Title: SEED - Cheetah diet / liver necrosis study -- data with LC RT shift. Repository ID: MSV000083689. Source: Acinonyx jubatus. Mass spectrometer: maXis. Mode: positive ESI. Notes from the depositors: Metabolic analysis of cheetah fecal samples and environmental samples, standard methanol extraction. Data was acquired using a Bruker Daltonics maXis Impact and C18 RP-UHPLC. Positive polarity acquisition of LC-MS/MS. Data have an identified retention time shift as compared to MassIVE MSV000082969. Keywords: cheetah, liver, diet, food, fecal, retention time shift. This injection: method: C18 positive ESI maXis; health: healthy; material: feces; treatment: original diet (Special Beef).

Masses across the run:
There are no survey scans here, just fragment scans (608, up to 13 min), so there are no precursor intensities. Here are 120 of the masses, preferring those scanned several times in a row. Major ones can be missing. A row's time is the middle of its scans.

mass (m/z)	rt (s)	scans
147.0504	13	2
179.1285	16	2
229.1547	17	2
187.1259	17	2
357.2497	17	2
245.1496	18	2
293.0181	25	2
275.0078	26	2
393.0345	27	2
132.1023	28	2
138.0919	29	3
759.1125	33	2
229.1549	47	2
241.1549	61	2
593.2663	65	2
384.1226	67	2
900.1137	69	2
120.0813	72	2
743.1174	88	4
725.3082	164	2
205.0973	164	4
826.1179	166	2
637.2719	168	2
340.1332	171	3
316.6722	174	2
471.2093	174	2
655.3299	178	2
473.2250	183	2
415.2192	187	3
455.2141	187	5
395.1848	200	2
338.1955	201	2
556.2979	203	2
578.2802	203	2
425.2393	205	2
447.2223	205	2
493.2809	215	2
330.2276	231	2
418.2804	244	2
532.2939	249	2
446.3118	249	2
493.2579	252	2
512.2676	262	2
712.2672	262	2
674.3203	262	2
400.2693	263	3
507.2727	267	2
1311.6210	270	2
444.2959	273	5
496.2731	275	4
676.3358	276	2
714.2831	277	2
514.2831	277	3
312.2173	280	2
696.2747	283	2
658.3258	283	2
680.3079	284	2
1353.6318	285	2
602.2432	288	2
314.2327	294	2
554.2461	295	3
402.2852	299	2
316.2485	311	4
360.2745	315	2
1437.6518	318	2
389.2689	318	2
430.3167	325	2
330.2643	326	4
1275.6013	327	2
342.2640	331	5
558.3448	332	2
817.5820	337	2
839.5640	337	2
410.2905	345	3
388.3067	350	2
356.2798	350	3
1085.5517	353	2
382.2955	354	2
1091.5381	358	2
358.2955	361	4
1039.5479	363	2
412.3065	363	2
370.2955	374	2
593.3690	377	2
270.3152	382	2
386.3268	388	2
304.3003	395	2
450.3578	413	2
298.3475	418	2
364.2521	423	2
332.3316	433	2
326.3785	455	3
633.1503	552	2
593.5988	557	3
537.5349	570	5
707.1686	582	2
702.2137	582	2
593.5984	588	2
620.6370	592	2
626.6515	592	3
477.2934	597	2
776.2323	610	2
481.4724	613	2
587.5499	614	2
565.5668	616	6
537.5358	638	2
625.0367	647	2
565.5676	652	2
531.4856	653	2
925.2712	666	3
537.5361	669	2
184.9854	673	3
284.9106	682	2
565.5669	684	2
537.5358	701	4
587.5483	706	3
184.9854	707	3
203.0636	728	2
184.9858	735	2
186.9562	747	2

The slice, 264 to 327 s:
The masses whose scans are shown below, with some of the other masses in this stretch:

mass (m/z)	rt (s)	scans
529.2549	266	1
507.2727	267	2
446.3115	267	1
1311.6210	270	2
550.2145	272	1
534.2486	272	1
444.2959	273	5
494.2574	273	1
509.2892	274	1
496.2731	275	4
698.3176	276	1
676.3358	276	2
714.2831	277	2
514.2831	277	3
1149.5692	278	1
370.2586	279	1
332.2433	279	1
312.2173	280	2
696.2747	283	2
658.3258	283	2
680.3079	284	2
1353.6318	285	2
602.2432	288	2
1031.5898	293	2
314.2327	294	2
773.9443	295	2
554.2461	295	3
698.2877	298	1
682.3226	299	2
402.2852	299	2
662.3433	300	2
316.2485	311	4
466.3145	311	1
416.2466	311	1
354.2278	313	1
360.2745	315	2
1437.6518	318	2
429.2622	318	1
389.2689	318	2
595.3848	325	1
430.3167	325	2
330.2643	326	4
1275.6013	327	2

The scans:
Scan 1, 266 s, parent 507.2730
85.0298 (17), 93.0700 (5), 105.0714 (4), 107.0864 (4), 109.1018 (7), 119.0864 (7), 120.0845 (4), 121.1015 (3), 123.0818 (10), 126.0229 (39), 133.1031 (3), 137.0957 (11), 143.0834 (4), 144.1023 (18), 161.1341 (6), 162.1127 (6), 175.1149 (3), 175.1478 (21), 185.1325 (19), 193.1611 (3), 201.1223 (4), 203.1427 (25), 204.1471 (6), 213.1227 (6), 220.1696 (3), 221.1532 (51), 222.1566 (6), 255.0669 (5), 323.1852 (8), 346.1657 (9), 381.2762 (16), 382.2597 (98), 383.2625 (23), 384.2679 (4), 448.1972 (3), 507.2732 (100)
Tentative composition C23H43N2O8S+. Confidence 0.51.
Peak formulas, by exact mass: 507.2732 precursor | 382.2597 C21H36NO5+ | 381.2762 C21H37N2O4+ | 323.1852 C18H27O5+ | 221.1532 C14H21O2+ | 203.1427 C14H19O+ | 185.1325 C14H17+ | 175.1478 C13H19+ | 162.1127 C7H16NO3+ | 144.1023 C7H14NO2+ | 137.0957 C9H13O+ | 126.0229 C2H8NO3S+ | 120.0845 C5H14NS+ | 119.0864 C9H11+ | 109.1018 C8H13+ | 93.0700 C7H9+

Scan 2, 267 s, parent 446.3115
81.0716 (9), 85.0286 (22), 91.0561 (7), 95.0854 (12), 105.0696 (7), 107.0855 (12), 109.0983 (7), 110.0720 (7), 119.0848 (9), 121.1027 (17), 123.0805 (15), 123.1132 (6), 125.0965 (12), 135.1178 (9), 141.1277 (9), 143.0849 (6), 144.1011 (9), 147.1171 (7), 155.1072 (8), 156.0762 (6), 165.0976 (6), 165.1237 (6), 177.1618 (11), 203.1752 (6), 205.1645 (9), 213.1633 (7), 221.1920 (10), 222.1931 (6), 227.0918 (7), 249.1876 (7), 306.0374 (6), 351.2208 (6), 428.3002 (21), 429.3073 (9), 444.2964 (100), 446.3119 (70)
Tentative composition C23H44NO7+.

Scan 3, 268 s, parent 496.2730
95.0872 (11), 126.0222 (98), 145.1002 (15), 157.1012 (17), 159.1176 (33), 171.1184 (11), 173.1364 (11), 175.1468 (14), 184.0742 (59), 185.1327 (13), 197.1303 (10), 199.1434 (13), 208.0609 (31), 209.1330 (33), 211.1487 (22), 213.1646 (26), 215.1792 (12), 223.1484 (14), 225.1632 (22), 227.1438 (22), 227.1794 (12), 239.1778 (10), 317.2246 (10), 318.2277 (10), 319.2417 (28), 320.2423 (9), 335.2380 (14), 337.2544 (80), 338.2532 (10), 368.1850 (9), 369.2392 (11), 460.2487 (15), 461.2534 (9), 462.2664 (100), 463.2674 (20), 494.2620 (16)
Fragments with one fitting formula: 159.1176 C12H15+, 157.1012 C12H13+.

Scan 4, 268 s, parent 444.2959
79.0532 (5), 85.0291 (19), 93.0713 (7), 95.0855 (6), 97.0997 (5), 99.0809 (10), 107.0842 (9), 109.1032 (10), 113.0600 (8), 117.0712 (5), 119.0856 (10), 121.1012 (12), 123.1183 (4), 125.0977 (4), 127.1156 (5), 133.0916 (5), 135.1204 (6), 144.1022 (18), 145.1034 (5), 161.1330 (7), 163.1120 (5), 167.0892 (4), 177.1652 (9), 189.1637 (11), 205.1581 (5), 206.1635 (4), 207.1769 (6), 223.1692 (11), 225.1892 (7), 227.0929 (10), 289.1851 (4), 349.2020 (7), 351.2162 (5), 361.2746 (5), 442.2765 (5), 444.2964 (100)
Tentative composition C23H42NO7+. A better scan would help confirm this.

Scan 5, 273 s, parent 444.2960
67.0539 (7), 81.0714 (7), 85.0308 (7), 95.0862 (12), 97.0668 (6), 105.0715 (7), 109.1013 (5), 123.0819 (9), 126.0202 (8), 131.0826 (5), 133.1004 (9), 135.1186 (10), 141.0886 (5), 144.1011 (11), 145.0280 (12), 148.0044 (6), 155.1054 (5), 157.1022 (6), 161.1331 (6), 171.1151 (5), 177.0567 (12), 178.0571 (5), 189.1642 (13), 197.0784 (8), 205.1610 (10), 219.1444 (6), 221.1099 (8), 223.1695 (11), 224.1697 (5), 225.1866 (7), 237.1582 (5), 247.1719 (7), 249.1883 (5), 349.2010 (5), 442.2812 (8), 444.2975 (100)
Tentative composition C23H42NO7+. A better scan would help confirm this.

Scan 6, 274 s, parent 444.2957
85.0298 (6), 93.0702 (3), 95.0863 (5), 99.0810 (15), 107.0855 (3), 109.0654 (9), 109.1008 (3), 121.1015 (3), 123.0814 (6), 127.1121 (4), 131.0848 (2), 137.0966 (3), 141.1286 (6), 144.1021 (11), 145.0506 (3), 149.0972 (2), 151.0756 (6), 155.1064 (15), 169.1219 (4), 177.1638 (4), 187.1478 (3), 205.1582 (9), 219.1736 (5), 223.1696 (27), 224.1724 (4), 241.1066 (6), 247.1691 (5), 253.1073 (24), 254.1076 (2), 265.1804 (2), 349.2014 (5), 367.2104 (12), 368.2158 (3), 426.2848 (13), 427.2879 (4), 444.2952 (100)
Tentative composition C23H42NO7+. Confidence 0.59.
Peak formulas, by exact mass: 444.2952 precursor | 426.2848 C23H40NO6+ loss of H2O | 349.2014 C20H29O5+ | 265.1804 C16H25O3+ | 241.1066 C12H17O5+ | 223.1696 C14H23O2+ | 205.1582 C14H21O+ | 187.1478 C14H19+ | 177.1638 C13H21+ | 169.1219 C10H17O2+ | 155.1064 C9H15O2+ | 151.0756 C9H11O2+ | 149.0972 C10H13O+ | 145.0506 C6H9O4+ | 144.1021 C7H14NO2+ | 141.1286 C9H17O+ | 137.0966 C9H13O+ | 131.0848 C10H11+ | 127.1121 C8H15O+ | 123.0814 C8H11O+ | 121.1015 C9H13+ | 109.1008 C8H13+ | 109.0654 C7H9O+ | 107.0855 C8H11+ | 99.0810 C6H11O+ | 95.0863 C7H11+ | 93.0702 C7H9+

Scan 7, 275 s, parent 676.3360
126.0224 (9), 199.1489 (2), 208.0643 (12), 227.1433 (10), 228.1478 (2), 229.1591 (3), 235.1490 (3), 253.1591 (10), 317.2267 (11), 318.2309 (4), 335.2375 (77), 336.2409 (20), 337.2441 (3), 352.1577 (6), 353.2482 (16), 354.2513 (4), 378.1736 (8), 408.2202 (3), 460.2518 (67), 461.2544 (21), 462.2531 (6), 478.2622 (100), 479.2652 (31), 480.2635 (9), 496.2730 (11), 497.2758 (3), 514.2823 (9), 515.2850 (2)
C32H54NO12S+; most likely C32H53NO12S as [M+H]+. No structure assigned. Confidence 0.83. Class: Steroids and steroid derivatives.
Peak formulas, by exact mass: 514.2823 C29H40NO7+ | 496.2730 C26H42NO6S+ | 480.2635 C22H42NO8S+ | 478.2622 C26H40NO5S+ | 462.2531 C22H40NO7S+ | 378.1736 C20H28NO4S+ | 353.2482 C24H33O2+ | 352.1577 C18H26NO4S+ | 335.2375 C24H31O+ | 317.2267 C24H29+ | 253.1591 C18H21O+ | 227.1433 C16H19O+ | 208.0643 C7H14NO4S+ | 126.0224 C2H8NO3S+

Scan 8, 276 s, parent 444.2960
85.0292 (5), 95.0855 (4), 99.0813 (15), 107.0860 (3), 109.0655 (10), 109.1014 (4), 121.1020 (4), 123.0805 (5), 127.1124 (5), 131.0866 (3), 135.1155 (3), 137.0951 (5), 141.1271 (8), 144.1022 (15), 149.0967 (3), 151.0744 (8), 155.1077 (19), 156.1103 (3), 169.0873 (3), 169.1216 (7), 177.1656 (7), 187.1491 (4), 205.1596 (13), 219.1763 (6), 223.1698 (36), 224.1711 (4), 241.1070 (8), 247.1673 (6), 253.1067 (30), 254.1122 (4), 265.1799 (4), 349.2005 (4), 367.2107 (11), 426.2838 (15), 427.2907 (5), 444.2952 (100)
Tentative composition C23H42NO7+. Confidence 0.59.
Peak formulas, by exact mass: 444.2952 precursor | 349.2005 C20H29O5+ | 265.1799 C16H25O3+ | 241.1070 C12H17O5+ | 223.1698 C14H23O2+ | 205.1596 C14H21O+ | 187.1491 C14H19+ | 155.1077 C9H15O2+ | 149.0967 C10H13O+ | 144.1022 C7H14NO2+ | 141.1271 C9H17O+ | 131.0866 C10H11+ | 127.1124 C8H15O+ | 123.0805 C8H11O+ | 121.1020 C9H13+ | 109.1014 C8H13+ | 109.0655 C7H9O+ | 107.0860 C8H11+ | 99.0813 C6H11O+ | 95.0855 C7H11+ | 85.0292 C4H5O2+

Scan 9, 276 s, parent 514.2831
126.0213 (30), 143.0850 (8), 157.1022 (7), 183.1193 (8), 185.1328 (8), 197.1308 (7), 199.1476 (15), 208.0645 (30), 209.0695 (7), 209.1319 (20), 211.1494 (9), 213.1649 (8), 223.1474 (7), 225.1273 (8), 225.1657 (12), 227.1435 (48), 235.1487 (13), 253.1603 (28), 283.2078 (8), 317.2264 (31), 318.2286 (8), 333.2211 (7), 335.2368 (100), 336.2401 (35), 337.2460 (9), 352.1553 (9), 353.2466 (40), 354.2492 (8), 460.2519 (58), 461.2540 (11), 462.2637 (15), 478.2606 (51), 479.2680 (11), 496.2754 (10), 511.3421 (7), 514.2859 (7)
[M+H]+ of C26H43NO7S; best candidate, uncertain: 7-oxo-taurodeoxycholate, CC(CCC(=O)NCCS(=O)(=O)O)C1CCC2C3C(=O)CC4CC(O)CCC4(C)C3CC(O)C12C. Confidence 0.52. Class: Steroids and steroid derivatives.
Possible structures for C26H43NO7S [M+H]+ (probability): 7-oxo-taurodeoxycholate, CC(CCC(=O)NCCS(=O)(=O)O)C1CCC2C3C(=O)CC4CC(O)CCC4(C)C3CC(O)C12C 52% | not listed 48%
Peak formulas, by exact mass: 514.2859 precursor | 496.2754 C26H42NO6S+ loss of H2O | 460.2519 C26H38NO4S+ loss of 3 H2O | 335.2368 C24H31O+ | 333.2211 C24H29O+ | 317.2264 C24H29+ | 235.1487 C18H19+ | 227.1435 C16H19O+ | 225.1273 C16H17O+ | 213.1649 C16H21+ | 211.1494 C16H19+ | 209.1319 C16H17+ | 208.0645 C7H14NO4S+ | 199.1476 C15H19+ | 185.1328 C14H17+ | 157.1022 C12H13+ | 143.0850 C11H11+ | 126.0213 C2H8NO3S+

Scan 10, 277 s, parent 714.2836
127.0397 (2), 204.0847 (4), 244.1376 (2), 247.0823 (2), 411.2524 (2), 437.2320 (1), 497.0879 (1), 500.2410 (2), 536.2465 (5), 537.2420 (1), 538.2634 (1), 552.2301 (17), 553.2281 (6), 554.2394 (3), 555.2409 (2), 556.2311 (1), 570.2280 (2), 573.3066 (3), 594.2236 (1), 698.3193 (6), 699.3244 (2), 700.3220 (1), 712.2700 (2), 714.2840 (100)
Losses from the precursor: C6H10O5 to 552.2301. Fragments with one fitting formula: 127.0397 C6H7O3+.

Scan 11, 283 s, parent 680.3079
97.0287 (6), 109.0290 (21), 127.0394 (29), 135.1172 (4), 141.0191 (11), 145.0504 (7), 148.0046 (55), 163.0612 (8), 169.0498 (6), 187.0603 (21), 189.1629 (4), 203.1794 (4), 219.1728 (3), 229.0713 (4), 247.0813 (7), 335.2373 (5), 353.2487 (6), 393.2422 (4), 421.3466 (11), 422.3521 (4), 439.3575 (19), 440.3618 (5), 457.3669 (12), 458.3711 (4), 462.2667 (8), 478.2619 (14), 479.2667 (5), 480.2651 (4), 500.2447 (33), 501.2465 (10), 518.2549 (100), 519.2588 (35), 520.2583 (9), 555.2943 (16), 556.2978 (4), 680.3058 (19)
Tentative composition C32H51NNaO11S+. Confidence 0.69.
Peak formulas, by exact mass: 680.3058 precursor | 555.2943 C30H44NaO8+ | 518.2549 C26H41NNaO6S+ | 500.2447 C26H39NNaO5S+ | 439.3575 C30H47O2+ | 421.3466 C30H45O+ | 335.2373 C24H31O+ | 247.0813 C10H15O7+ | 229.0713 C10H13O6+ | 187.0603 C8H11O5+ | 169.0498 C8H9O4+ | 163.0612 C6H11O5+ | 148.0046 C2H7NNaO3S+ | 145.0504 C6H9O4+ | 141.0191 C6H5O4+ | 127.0394 C6H7O3+ | 109.0290 C6H5O2+ | 97.0287 C5H5O2+

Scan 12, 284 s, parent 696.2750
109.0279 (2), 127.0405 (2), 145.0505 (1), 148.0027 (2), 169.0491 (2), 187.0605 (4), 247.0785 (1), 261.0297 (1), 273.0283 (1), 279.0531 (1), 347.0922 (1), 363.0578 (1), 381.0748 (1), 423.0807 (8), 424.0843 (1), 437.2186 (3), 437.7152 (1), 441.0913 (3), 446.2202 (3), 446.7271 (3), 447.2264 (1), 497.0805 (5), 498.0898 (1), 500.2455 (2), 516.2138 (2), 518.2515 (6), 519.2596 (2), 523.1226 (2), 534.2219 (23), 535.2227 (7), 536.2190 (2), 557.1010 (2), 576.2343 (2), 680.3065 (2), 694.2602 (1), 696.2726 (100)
Losses from the precursor: C6H10O5 to 534.2219, C6H12O6 to 516.2138.

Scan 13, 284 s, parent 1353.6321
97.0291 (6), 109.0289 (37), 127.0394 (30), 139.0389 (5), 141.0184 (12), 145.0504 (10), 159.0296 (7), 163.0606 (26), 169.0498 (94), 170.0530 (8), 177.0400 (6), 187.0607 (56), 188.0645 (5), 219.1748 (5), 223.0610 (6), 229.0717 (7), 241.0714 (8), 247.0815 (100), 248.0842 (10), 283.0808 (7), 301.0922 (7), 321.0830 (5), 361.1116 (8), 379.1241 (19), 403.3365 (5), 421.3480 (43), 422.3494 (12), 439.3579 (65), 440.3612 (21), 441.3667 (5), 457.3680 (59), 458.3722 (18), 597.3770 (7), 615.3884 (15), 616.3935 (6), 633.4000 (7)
C63H101O31+; most likely C63H100O31 as [M+H]+. No structure assigned. Confidence 0.89. Class: Organooxygen compounds.
Possible structures for C63H100O31 [M+H]+ (probability): CC(=O)OCC1OC(OC2C(O)COC(OC3C(O)C(C)(C)CC4C5=CCC6C7(C)CCC(OC8OC(C(=O)O)C(O)C(O)C8OC8OC(CO)C(O)C(O)C8OC8OC(CO)C(O)C(O)C8O)C(C)(CO)C7CCC6(C)C5(C)CCC43C)C2O)C(O)C(O)C1OC(C)=O (in silico) 7% | CC(=O)OCC1OC(OC2C(O)COC(OC3C(O)C(C)(C)CC4C5=CCC6C7(C)CCC(OC8OC(C(=O)O)C(O)C(O)C8OC8OC(CO)C(O)C(O)C8OC8OC(CO)C(O)C(O)C8O)C(C)(CO)C7CCC6(C)C5(C)CCC43C)C2O)C(O)C(OC(C)=O)C1O (in silico) 5% | not listed 88%
Peak formulas, by exact mass: 457.3680 C30H49O3+ | 439.3579 C30H47O2+ | 421.3480 C30H45O+ | 403.3365 C30H43+ | 379.1241 C15H23O11+ | 321.0830 C12H17O10+ | 301.0922 C13H17O8+ | 283.0808 C13H15O7+ | 247.0815 C10H15O7+ | 241.0714 C11H13O6+ | 229.0717 C10H13O6+ | 223.0610 C11H11O5+ | 219.1748 C15H23O+ | 187.0607 C8H11O5+ | 177.0400 C6H9O6+ | 169.0498 C8H9O4+ | 163.0606 C6H11O5+ | 159.0296 C6H7O5+ | 145.0504 C6H9O4+ | 141.0184 C6H5O4+ | 139.0389 C7H7O3+ | 127.0394 C6H7O3+ | 109.0289 C6H5O2+ | 97.0291 C5H5O2+

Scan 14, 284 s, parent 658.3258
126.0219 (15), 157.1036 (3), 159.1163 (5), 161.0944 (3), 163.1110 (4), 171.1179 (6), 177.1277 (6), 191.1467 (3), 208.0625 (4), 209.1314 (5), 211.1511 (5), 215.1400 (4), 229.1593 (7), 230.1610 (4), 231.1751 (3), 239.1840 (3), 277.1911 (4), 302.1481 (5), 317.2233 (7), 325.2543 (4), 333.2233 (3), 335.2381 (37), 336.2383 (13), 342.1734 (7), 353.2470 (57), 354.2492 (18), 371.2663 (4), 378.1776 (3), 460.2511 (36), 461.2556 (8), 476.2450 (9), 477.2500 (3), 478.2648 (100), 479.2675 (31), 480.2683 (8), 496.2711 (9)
C32H52NO11S+; most likely C32H51NO11S as [M+H]+. No structure assigned. Confidence 0.86. Class: Steroids and steroid derivatives.
Possible structures for C32H51NO11S [M+H]+ (probability): CC(CCC(=O)NCCS(=O)(=O)O)C1CCC2C3C(OC4OC(CO)C(O)C(O)C4O)CC4=CC(=O)CCC4(C)C3CCC12C (in silico) 15% | not listed 85%
Peak formulas, by exact mass: 496.2711 C29H38NO6+ | 478.2648 C22H40NO10+ | 476.2450 C29H34NO5+ | 460.2511 C26H38NO4S+ | 353.2470 C24H33O2+ | 342.1734 C17H28NO4S+ | 336.2383 C16H34NO6+ | 335.2381 C24H31O+ | 229.1593 C16H21O+ | 211.1511 C13H23S+ | 177.1277 C12H17O+ | 171.1179 C13H15+ | 159.1163 C12H15+ | 126.0219 C2H8NO3S+

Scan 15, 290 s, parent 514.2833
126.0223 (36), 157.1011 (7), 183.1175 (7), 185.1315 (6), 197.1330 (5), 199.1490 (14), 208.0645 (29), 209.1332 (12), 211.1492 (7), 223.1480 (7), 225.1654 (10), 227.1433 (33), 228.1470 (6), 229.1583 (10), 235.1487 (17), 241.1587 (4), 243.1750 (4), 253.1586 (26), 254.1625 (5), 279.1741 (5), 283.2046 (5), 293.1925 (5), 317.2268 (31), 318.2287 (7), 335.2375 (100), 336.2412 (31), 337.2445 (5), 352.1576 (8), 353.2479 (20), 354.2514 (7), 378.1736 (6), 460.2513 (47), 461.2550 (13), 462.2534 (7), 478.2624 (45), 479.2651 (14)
[M+H]+ of C26H43NO7S; best candidate, uncertain: 7-oxo-taurodeoxycholate, CC(CCC(=O)NCCS(=O)(=O)O)C1CCC2C3C(=O)CC4CC(O)CCC4(C)C3CC(O)C12C. Confidence 0.52. Class: Steroids and steroid derivatives.
Possible structures for C26H43NO7S [M+H]+ (probability): 7-oxo-taurodeoxycholate, CC(CCC(=O)NCCS(=O)(=O)O)C1CCC2C3C(=O)CC4CC(O)CCC4(C)C3CC(O)C12C 52% | not listed 48%
Peak formulas, by exact mass: 478.2624 C26H40NO5S+ loss of 2 H2O | 460.2513 C26H38NO4S+ loss of 3 H2O | 353.2479 C24H33O2+ | 352.1576 C18H26NO4S+ | 335.2375 C24H31O+ | 317.2268 C24H29+ | 279.1741 C20H23O+ | 253.1586 C18H21O+ | 243.1750 C17H23O+ | 241.1587 C17H21O+ | 235.1487 C18H19+ | 229.1583 C16H21O+ | 227.1433 C16H19O+ | 223.1480 C17H19+ | 211.1492 C16H19+ | 209.1332 C16H17+ | 208.0645 C7H14NO4S+ | 199.1490 C15H19+ | 197.1330 C15H17+ | 183.1175 C14H15+ | 157.1011 C12H13+ | 126.0223 C2H8NO3S+

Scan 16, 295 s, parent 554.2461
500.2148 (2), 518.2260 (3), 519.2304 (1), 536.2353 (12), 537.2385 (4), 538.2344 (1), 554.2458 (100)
Losses from the precursor: H2O to 536.2353, 2 H2O to 518.2260, 3 H2O to 500.2148.

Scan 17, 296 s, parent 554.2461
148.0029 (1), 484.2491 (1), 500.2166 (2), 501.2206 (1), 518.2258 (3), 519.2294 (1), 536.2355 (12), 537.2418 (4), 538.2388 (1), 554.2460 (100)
Losses from the precursor: H2O to 536.2355, 2 H2O to 518.2258, 3 H2O to 500.2166.

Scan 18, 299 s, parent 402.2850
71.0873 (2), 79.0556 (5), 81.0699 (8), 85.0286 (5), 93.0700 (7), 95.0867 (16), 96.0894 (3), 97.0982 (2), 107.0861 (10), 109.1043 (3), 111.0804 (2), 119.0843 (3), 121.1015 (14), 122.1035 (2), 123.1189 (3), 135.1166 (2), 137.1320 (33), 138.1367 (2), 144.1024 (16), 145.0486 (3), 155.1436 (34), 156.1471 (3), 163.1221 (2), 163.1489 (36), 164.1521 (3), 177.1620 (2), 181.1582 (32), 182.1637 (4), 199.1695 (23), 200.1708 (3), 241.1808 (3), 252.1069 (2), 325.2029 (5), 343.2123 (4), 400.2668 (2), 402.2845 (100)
C21H40NO6+; most likely C21H39NO6 as [M+H]+. No structure assigned. Confidence 0.89.
Peak formulas, by exact mass: 402.2845 precursor | 343.2123 C18H31O6+ loss of C3H9N | 241.1808 C14H25O3+ | 199.1695 C12H23O2+ | 181.1582 C12H21O+ | 163.1489 C12H19+ | 155.1436 C10H19O+ | 144.1024 C7H14NO2+ | 137.1320 C10H17+ | 135.1166 C10H15+ | 121.1015 C9H13+ | 111.0804 C7H11O+ | 107.0861 C8H11+ | 93.0700 C7H9+ | 85.0286 C4H5O2+ | 81.0699 C6H9+

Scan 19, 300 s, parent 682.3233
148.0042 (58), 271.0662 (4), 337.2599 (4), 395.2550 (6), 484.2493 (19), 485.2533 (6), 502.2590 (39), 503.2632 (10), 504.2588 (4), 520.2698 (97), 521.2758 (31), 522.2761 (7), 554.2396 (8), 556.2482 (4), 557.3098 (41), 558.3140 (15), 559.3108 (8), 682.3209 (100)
C32H53NNaO11S+; most likely C32H53NO11S as [M+Na]+. No structure assigned. Confidence 0.88. Class: Steroids and steroid derivatives.
Possible structures for C32H53NO11S [M+Na]+ (probability): CC(CCC(=O)NCCS(=O)(=O)O)C1CCC2C3C(=O)CC4CC(OC5OC(CO)C(O)C(O)C5O)CCC4(C)C3CCC12C (in silico) 14% | CC(CCC(=O)NCCS(=O)(=O)O)C1CCC2C3C(OC4OC(CO)C(O)C(O)C4O)CC4CC(=O)CCC4(C)C3CCC12C (in silico) 4% | not listed 82%
Peak formulas, by exact mass: 682.3209 precursor | 557.3098 C30H46NaO8+ | 554.2396 C25H41NNaO9S+ | 520.2698 C26H43NNaO6S+ | 484.2493 C26H39NNaO4S+ | 337.2599 C17H37O6+ | 148.0042 C2H7NNaO3S+

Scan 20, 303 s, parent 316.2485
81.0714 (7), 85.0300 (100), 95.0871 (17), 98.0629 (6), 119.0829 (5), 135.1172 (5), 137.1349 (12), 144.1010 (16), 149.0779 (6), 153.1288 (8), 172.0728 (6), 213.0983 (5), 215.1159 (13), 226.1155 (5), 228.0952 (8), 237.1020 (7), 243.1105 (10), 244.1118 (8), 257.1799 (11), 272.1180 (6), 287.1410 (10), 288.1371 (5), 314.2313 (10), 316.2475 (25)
Ion formula C17H34NO4+; adduct and structure open. Much of the strong signal is not assigned to this ion.

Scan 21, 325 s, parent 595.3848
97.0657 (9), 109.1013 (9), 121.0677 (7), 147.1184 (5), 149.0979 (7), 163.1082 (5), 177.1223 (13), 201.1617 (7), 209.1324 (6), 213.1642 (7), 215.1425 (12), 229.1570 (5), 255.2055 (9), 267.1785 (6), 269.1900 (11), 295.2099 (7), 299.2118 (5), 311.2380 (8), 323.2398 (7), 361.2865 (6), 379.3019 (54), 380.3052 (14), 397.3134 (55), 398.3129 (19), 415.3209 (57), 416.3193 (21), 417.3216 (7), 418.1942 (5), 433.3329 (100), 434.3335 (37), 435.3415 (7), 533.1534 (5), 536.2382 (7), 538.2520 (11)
C33H55O9+; most likely C33H54O9 as [M+H]+. No structure assigned.

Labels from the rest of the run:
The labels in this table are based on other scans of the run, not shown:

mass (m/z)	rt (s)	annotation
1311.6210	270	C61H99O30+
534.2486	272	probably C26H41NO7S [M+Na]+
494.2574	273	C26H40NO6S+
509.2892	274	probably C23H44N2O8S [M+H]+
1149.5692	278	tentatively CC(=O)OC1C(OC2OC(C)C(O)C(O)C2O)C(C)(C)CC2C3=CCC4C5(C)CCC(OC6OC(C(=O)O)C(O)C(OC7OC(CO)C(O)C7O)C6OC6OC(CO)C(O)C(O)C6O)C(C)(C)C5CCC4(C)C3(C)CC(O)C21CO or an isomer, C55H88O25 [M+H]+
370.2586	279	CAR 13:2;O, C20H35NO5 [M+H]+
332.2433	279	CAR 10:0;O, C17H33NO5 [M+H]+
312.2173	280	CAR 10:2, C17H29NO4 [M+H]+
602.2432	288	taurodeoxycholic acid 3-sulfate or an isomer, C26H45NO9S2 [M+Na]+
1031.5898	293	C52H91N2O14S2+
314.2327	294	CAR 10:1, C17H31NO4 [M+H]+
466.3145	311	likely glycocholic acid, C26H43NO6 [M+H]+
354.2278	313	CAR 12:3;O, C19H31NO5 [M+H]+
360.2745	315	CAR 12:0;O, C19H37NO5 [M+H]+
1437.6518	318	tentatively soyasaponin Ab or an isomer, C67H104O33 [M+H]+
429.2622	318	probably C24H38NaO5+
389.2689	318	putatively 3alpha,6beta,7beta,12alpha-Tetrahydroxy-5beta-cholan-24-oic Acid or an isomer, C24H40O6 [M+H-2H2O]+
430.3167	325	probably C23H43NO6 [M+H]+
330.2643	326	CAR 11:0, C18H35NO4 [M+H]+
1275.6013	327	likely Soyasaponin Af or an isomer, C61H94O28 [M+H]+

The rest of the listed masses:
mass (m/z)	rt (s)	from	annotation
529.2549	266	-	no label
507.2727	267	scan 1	tentatively C23H43N2O8S+
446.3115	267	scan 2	tentatively C23H44NO7+
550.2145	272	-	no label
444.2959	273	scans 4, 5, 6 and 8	tentatively C23H42NO7+
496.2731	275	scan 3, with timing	probably [M+H-H2O]+ of the molecule that gives 514.2831 (tentatively 7-oxo-taurodeoxycholate)
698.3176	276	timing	probably [M+Na]+ of the molecule that gives 676.3358 (C32H53NO12S)
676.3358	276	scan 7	probably C32H53NO12S [M+H]+
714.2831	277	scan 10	no label
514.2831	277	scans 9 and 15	tentatively 7-oxo-taurodeoxycholate, C26H43NO7S [M+H]+
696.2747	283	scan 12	no label
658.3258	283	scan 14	probably C32H51NO11S [M+H]+
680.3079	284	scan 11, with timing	probably [M+Na]+ of the molecule that gives 658.3258 (C32H51NO11S)
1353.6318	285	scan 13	probably C63H100O31 [M+H]+
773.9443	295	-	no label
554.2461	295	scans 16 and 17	no label
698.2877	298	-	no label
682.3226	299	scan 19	probably C32H53NO11S [M+Na]+
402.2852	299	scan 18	probably C21H39NO6 [M+H]+
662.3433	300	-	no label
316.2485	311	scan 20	probably C17H34NO4+ (the spectrum may be mixed)
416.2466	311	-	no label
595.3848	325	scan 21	probably C33H54O9 [M+H]+

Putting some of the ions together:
- At 276 s, 2 masses probably come from one molecule, C32H53NO12S: 676.3358 [M+H]+ and 698.3176 [M+Na]+.
- At 277 s, 2 masses probably come from one molecule, tentatively 7-oxo-taurodeoxycholate (C26H43NO7S): 514.2831 [M+H]+ and 496.2731 [M+H-H2O]+.
- At 283 s, 2 masses probably come from one molecule, C32H51NO11S: 658.3258 [M+H]+ and 680.3079 [M+Na]+.